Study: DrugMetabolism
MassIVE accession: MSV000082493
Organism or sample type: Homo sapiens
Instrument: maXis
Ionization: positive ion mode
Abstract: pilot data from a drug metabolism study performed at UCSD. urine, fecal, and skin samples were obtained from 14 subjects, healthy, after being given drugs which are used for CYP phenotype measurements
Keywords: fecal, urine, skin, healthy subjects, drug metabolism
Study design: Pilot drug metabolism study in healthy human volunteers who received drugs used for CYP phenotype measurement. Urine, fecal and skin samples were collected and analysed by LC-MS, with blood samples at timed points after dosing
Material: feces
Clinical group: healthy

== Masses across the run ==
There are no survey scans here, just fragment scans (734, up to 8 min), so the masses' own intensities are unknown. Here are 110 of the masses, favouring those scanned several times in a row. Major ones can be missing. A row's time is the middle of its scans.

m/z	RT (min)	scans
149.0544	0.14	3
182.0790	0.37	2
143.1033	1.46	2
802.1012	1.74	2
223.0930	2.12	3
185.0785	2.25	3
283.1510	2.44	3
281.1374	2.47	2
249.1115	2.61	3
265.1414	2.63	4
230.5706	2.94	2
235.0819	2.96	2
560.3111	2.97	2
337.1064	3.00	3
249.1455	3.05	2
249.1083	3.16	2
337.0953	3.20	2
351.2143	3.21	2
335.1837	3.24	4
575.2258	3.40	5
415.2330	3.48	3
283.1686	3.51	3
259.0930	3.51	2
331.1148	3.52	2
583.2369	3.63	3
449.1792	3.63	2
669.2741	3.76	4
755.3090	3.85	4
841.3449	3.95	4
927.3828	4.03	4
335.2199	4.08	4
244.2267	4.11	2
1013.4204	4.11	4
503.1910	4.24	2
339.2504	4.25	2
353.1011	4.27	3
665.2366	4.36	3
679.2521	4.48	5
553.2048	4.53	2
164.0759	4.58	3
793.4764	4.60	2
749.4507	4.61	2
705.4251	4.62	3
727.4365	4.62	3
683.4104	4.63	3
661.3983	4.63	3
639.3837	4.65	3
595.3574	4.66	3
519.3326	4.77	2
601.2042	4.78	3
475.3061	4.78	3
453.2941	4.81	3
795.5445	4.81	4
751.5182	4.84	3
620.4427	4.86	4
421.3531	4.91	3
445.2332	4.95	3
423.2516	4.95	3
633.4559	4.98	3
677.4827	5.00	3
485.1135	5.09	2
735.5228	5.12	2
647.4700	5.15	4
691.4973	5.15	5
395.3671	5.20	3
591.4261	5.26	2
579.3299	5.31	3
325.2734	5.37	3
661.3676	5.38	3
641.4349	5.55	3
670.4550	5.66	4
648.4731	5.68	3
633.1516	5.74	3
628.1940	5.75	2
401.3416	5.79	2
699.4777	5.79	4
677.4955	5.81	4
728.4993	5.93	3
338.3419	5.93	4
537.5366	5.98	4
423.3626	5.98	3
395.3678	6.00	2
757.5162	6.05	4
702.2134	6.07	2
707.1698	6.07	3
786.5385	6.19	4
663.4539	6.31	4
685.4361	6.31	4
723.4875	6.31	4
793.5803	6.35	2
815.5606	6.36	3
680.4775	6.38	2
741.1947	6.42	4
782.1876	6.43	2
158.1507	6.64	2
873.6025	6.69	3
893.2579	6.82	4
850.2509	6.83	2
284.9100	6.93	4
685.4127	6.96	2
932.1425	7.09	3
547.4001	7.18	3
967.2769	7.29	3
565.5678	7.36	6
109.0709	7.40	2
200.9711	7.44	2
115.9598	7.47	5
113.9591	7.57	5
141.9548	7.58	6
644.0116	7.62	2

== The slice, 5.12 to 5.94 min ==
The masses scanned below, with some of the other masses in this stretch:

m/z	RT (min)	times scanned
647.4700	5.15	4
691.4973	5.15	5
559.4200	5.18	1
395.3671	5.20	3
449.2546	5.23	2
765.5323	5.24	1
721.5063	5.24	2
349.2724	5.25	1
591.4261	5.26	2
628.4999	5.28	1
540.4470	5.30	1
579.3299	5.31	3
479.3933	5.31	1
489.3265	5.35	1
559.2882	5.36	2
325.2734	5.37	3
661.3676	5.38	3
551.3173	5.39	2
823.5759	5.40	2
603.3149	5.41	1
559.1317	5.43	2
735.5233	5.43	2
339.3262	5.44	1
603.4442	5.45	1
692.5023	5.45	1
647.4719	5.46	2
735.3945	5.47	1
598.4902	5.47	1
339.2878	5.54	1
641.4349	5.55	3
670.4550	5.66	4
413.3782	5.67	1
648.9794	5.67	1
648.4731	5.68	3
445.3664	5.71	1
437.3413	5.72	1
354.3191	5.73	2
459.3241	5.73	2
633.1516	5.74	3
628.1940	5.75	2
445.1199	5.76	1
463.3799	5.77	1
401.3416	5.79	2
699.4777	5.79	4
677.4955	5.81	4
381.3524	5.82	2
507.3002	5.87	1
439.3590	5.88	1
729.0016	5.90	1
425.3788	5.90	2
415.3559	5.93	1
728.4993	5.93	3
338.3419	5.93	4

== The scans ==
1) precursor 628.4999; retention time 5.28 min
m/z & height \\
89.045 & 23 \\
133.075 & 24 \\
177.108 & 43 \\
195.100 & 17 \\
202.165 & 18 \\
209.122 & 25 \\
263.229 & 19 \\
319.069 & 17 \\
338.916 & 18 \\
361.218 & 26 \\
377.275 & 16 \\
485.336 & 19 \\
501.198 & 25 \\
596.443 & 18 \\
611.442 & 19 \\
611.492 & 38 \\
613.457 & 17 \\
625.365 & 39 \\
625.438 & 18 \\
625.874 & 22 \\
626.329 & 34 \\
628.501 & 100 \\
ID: Best ion formula, uncertain: C32H70NO10+. This scan alone may not settle the call. Some main peaks are unassigned, so the spectrum may be mixed.

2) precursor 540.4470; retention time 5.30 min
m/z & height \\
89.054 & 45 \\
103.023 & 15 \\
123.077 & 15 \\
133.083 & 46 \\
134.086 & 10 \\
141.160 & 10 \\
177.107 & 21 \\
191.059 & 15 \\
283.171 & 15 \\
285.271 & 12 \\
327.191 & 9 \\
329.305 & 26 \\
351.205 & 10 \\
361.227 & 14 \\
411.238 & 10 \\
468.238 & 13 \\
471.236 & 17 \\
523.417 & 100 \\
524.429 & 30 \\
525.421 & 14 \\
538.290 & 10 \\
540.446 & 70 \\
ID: Best ion formula, uncertain: C28H62NO8+. This scan alone may not settle the call.

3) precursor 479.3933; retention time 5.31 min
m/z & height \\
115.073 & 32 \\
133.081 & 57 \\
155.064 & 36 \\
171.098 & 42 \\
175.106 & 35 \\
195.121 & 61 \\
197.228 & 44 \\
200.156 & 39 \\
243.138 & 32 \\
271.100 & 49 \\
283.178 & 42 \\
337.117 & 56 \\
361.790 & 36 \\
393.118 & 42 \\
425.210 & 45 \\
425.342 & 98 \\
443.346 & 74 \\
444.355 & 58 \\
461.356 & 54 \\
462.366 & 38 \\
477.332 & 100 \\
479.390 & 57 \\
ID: Best ion formula, uncertain: C26H55O7+. This scan alone may not settle the call. Some main peaks are unassigned, so the spectrum may be mixed.

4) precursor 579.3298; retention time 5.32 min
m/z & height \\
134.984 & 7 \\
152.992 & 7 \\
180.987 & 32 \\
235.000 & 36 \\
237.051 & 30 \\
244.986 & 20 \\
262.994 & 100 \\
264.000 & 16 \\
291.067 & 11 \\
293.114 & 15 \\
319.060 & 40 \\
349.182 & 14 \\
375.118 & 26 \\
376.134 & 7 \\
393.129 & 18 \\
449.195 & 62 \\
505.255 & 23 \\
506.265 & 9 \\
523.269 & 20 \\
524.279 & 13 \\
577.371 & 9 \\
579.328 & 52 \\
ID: Best ion formula, uncertain: C28H52O10P+.
Assigned peaks: 134.984: C3H4O4P+; 180.987: C4H6O6P+; 244.986: C8H6O7P+; 393.129: C16H26O9P+; 449.195: C20H34O9P+; 505.255: C24H42O9P+ (loss of C4H10O); 523.269: C24H44O10P+ (loss of C4H8); 579.328: C28H52O10P+ precursor

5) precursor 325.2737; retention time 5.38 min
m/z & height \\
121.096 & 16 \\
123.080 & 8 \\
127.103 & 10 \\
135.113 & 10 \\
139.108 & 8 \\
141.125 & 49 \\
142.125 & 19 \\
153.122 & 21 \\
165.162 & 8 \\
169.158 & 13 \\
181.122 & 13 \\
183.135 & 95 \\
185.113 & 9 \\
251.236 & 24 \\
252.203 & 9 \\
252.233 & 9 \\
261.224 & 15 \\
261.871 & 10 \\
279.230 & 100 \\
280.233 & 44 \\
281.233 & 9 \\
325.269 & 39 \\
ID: Likely formula C20H36O3 ([M+H]+, ion C20H37O3+).
Assigned peaks: 123.080: C8H11O+; 141.125: C9H17O+; 165.162: C12H21+; 169.158: C11H21O+; 181.122: C11H17O2+; 183.135: C11H19O2+; 251.236: C17H31O+ (loss of C3H6O2); 279.230: C18H31O2+ (loss of C2H6O); 325.269: C20H37O3+ precursor

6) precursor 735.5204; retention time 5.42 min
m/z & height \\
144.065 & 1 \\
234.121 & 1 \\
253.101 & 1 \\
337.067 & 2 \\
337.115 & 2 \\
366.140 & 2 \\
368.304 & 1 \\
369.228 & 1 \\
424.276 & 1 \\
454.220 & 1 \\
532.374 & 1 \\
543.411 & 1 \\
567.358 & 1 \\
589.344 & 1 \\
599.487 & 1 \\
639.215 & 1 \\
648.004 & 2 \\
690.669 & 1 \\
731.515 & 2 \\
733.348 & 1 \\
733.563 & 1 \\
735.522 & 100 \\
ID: Best ion formula, uncertain: C37H76NaO12+. Another ion of the same compound would help confirm this.

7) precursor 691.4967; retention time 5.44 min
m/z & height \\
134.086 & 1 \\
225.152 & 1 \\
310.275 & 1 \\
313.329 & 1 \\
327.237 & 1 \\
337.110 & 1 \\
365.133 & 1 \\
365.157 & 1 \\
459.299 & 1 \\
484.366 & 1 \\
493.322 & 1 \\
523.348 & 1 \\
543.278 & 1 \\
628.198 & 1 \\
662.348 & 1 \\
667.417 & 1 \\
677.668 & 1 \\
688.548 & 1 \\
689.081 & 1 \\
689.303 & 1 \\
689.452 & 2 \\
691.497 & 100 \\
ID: Best ion formula, uncertain: C35H72NaO11+. Another ion of the same compound would help confirm this.

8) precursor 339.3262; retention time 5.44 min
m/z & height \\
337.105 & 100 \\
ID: The ion is C22H43O2+. This scan alone may not settle the call. Some main peaks are unassigned, so the spectrum may be mixed.

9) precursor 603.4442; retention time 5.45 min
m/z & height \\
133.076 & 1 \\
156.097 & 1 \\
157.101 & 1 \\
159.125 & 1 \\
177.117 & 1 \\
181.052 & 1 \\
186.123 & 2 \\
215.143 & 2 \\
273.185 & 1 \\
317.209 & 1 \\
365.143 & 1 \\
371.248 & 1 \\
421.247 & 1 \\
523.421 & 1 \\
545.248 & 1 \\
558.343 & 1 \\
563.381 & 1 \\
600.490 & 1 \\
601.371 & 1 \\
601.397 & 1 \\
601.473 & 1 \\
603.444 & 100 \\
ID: The ion is C31H64NaO9+. Another ion of the same compound would help confirm this.

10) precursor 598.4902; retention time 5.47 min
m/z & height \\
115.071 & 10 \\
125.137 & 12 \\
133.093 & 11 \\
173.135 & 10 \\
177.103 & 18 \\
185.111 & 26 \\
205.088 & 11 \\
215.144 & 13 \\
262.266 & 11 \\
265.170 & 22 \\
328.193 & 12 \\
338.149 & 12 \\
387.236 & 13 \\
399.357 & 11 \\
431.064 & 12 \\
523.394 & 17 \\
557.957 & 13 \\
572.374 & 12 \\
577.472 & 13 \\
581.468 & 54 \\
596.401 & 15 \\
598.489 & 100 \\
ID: Best ion formula, uncertain: C31H68NO9+. This scan alone may not settle the call.

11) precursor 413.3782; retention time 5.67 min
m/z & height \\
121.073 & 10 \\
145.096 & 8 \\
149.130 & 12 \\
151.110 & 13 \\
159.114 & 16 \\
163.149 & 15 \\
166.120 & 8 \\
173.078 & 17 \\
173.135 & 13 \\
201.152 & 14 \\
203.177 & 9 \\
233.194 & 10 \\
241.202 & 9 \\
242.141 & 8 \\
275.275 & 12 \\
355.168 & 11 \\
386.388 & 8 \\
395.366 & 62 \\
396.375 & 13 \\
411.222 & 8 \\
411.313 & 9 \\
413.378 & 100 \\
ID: The ion is C29H49O+.

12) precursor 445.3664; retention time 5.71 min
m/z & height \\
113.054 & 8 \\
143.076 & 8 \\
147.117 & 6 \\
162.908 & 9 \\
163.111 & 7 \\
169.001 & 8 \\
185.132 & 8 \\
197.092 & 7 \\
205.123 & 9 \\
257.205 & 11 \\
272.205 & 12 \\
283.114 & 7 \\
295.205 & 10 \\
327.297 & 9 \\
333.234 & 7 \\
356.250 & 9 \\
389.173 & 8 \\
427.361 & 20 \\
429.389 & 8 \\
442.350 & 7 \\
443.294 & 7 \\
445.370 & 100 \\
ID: Best ion formula, uncertain: C29H49O3+. This scan alone may not settle the call.

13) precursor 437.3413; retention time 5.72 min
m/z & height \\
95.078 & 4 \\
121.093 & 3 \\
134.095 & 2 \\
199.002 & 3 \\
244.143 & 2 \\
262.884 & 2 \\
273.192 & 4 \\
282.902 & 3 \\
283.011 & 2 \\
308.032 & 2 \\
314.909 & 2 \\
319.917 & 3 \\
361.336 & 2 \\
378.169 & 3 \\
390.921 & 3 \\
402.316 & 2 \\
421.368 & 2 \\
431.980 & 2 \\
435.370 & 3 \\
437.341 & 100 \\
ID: Best ion formula, uncertain: C30H45O2+. This scan alone may not settle the call.

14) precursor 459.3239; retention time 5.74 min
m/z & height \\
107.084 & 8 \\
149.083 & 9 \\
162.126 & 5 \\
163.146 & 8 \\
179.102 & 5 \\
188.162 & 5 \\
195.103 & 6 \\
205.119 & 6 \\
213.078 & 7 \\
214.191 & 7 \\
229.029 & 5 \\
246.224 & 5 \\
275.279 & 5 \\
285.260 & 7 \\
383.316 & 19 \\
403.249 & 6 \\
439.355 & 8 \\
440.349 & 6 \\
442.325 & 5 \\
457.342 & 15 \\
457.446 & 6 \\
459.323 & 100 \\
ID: Best ion formula, uncertain: C30H44NaO2+. Another ion of the same compound would help confirm this.

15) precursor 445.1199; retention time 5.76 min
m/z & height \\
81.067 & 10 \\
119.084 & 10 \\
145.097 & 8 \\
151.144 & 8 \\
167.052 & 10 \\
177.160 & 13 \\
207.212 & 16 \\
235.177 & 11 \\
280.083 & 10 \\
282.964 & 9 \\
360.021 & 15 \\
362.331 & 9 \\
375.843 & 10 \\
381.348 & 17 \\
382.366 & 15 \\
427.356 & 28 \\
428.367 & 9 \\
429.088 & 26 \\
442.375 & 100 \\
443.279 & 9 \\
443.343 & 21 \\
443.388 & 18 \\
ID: Likely siloxane background ion. This scan alone may not settle the call.

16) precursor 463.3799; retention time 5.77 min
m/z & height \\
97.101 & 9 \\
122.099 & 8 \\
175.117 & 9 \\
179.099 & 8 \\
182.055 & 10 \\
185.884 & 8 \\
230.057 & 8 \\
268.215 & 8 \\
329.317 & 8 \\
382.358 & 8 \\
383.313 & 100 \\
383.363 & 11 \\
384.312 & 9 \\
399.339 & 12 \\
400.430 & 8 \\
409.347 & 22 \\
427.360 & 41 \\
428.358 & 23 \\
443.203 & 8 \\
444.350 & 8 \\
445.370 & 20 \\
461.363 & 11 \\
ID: Best ion formula, uncertain: C29H51O4+. This scan alone may not settle the call.
Assigned peaks: 97.101: C7H13+; 329.317: C24H41+; 383.313: C23H43O4+ (loss of C6H8); 383.363: C28H47+ (loss of CH4O4); 409.347: C29H45O+ (loss of 3 H2O); 427.360: C29H47O2+ (loss of 2 H2O); 445.370: C29H49O3+ (loss of H2O)

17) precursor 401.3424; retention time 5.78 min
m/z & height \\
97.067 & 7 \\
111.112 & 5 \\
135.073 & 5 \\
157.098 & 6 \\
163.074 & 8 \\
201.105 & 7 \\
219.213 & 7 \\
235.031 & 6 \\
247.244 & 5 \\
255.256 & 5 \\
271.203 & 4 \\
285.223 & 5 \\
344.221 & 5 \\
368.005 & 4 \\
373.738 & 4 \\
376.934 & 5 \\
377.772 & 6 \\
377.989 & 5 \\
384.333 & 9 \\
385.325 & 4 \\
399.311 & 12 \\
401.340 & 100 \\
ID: Best ion formula, uncertain: C27H45O2+. This scan alone may not settle the call.

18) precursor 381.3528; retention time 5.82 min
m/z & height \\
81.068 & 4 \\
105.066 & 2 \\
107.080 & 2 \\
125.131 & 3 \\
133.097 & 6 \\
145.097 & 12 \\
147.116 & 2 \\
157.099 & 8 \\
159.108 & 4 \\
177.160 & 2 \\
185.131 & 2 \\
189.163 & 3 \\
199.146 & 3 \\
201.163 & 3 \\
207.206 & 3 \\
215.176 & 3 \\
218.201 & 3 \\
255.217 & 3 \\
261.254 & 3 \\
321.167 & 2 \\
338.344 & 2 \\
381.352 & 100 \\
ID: Best ion formula, uncertain: C28H45+. This scan alone may not settle the call.

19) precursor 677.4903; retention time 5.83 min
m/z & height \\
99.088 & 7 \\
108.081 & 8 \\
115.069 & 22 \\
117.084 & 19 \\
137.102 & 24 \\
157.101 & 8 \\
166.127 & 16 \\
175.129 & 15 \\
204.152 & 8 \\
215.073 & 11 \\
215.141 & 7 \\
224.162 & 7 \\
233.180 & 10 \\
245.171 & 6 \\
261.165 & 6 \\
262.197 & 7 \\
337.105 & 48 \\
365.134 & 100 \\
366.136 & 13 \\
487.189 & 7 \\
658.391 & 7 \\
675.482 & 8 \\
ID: Low-mass fragments fit 157.101 C12H13+, 108.081 C7H10N+.

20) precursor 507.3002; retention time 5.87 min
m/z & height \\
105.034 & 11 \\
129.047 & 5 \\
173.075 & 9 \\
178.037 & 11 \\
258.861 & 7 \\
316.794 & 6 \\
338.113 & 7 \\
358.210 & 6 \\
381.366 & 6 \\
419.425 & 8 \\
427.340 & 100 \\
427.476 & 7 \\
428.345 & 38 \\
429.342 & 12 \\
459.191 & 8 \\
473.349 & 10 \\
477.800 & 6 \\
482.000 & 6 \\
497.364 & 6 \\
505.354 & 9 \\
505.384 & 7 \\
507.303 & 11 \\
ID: Best ion formula, uncertain: C23H48NaO8S+. This scan alone may not settle the call.
Structure candidates for C23H48O8S [M+Na]+, most likely first: CCCCCCCCCCCCCCCOCCOCCOCCOCCOS(=O)(=O)O: 0.42; not listed: 0.58
Assigned peaks: 105.034: C7H5O+; 427.340: C23H48NaO5+ (loss of SO3)

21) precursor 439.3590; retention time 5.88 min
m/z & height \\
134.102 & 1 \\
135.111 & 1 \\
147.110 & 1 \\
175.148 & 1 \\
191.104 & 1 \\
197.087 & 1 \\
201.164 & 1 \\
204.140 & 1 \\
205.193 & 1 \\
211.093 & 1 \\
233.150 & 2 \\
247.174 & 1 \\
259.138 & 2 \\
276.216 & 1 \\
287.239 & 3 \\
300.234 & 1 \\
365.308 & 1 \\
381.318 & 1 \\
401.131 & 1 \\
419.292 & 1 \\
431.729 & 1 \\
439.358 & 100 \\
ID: Best ion formula, uncertain: C30H47O2+. This scan alone may not settle the call.

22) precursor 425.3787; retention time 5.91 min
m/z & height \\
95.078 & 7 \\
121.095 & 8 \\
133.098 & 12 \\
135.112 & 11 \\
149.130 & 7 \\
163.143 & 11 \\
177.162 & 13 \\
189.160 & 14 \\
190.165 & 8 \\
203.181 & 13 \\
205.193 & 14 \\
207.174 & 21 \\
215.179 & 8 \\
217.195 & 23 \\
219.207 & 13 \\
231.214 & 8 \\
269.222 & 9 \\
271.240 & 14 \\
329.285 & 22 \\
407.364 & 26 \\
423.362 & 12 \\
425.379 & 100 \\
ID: The ion is C30H49O+.

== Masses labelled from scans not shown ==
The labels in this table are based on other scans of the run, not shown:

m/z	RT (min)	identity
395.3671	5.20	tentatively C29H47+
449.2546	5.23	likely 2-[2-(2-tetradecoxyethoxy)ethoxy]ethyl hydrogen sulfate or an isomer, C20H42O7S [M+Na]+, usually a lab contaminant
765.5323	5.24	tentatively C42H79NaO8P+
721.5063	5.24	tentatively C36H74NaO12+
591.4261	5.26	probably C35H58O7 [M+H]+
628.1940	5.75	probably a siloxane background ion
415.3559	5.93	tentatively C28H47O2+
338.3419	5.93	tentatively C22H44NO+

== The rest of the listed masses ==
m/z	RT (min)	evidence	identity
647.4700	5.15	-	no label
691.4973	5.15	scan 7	tentatively C35H72NaO11+
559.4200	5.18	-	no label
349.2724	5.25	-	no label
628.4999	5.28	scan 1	tentatively C32H70NO10+ (the spectrum may be mixed)
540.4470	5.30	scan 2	tentatively C28H62NO8+
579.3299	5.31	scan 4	tentatively C28H52O10P+
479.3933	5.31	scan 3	tentatively C26H55O7+ (the spectrum may be mixed)
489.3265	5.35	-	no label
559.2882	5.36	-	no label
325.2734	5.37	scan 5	probably C20H36O3 [M+H]+
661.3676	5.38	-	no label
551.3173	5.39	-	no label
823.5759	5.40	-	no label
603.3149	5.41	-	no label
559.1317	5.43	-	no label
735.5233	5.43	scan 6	tentatively C37H76NaO12+
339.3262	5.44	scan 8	probably C22H43O2+ (the spectrum may be mixed)
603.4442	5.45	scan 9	probably C31H64NaO9+
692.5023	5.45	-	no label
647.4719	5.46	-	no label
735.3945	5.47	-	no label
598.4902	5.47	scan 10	tentatively C31H68NO9+
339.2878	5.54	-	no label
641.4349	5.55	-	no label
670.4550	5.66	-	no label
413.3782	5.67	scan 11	probably C29H49O+
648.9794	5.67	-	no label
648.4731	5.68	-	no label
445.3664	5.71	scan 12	tentatively C29H49O3+
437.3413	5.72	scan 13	tentatively C30H45O2+
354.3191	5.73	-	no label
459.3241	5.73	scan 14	tentatively C30H44NaO2+
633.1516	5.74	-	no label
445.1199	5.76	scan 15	probably a siloxane background ion
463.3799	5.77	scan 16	tentatively C29H51O4+
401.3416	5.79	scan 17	tentatively C27H45O2+
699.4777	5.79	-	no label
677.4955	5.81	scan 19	no label
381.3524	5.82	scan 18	tentatively C28H45+
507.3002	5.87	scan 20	tentatively C23H48NaO8S+
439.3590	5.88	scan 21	tentatively C30H47O2+
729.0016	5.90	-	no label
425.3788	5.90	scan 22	probably C30H49O+
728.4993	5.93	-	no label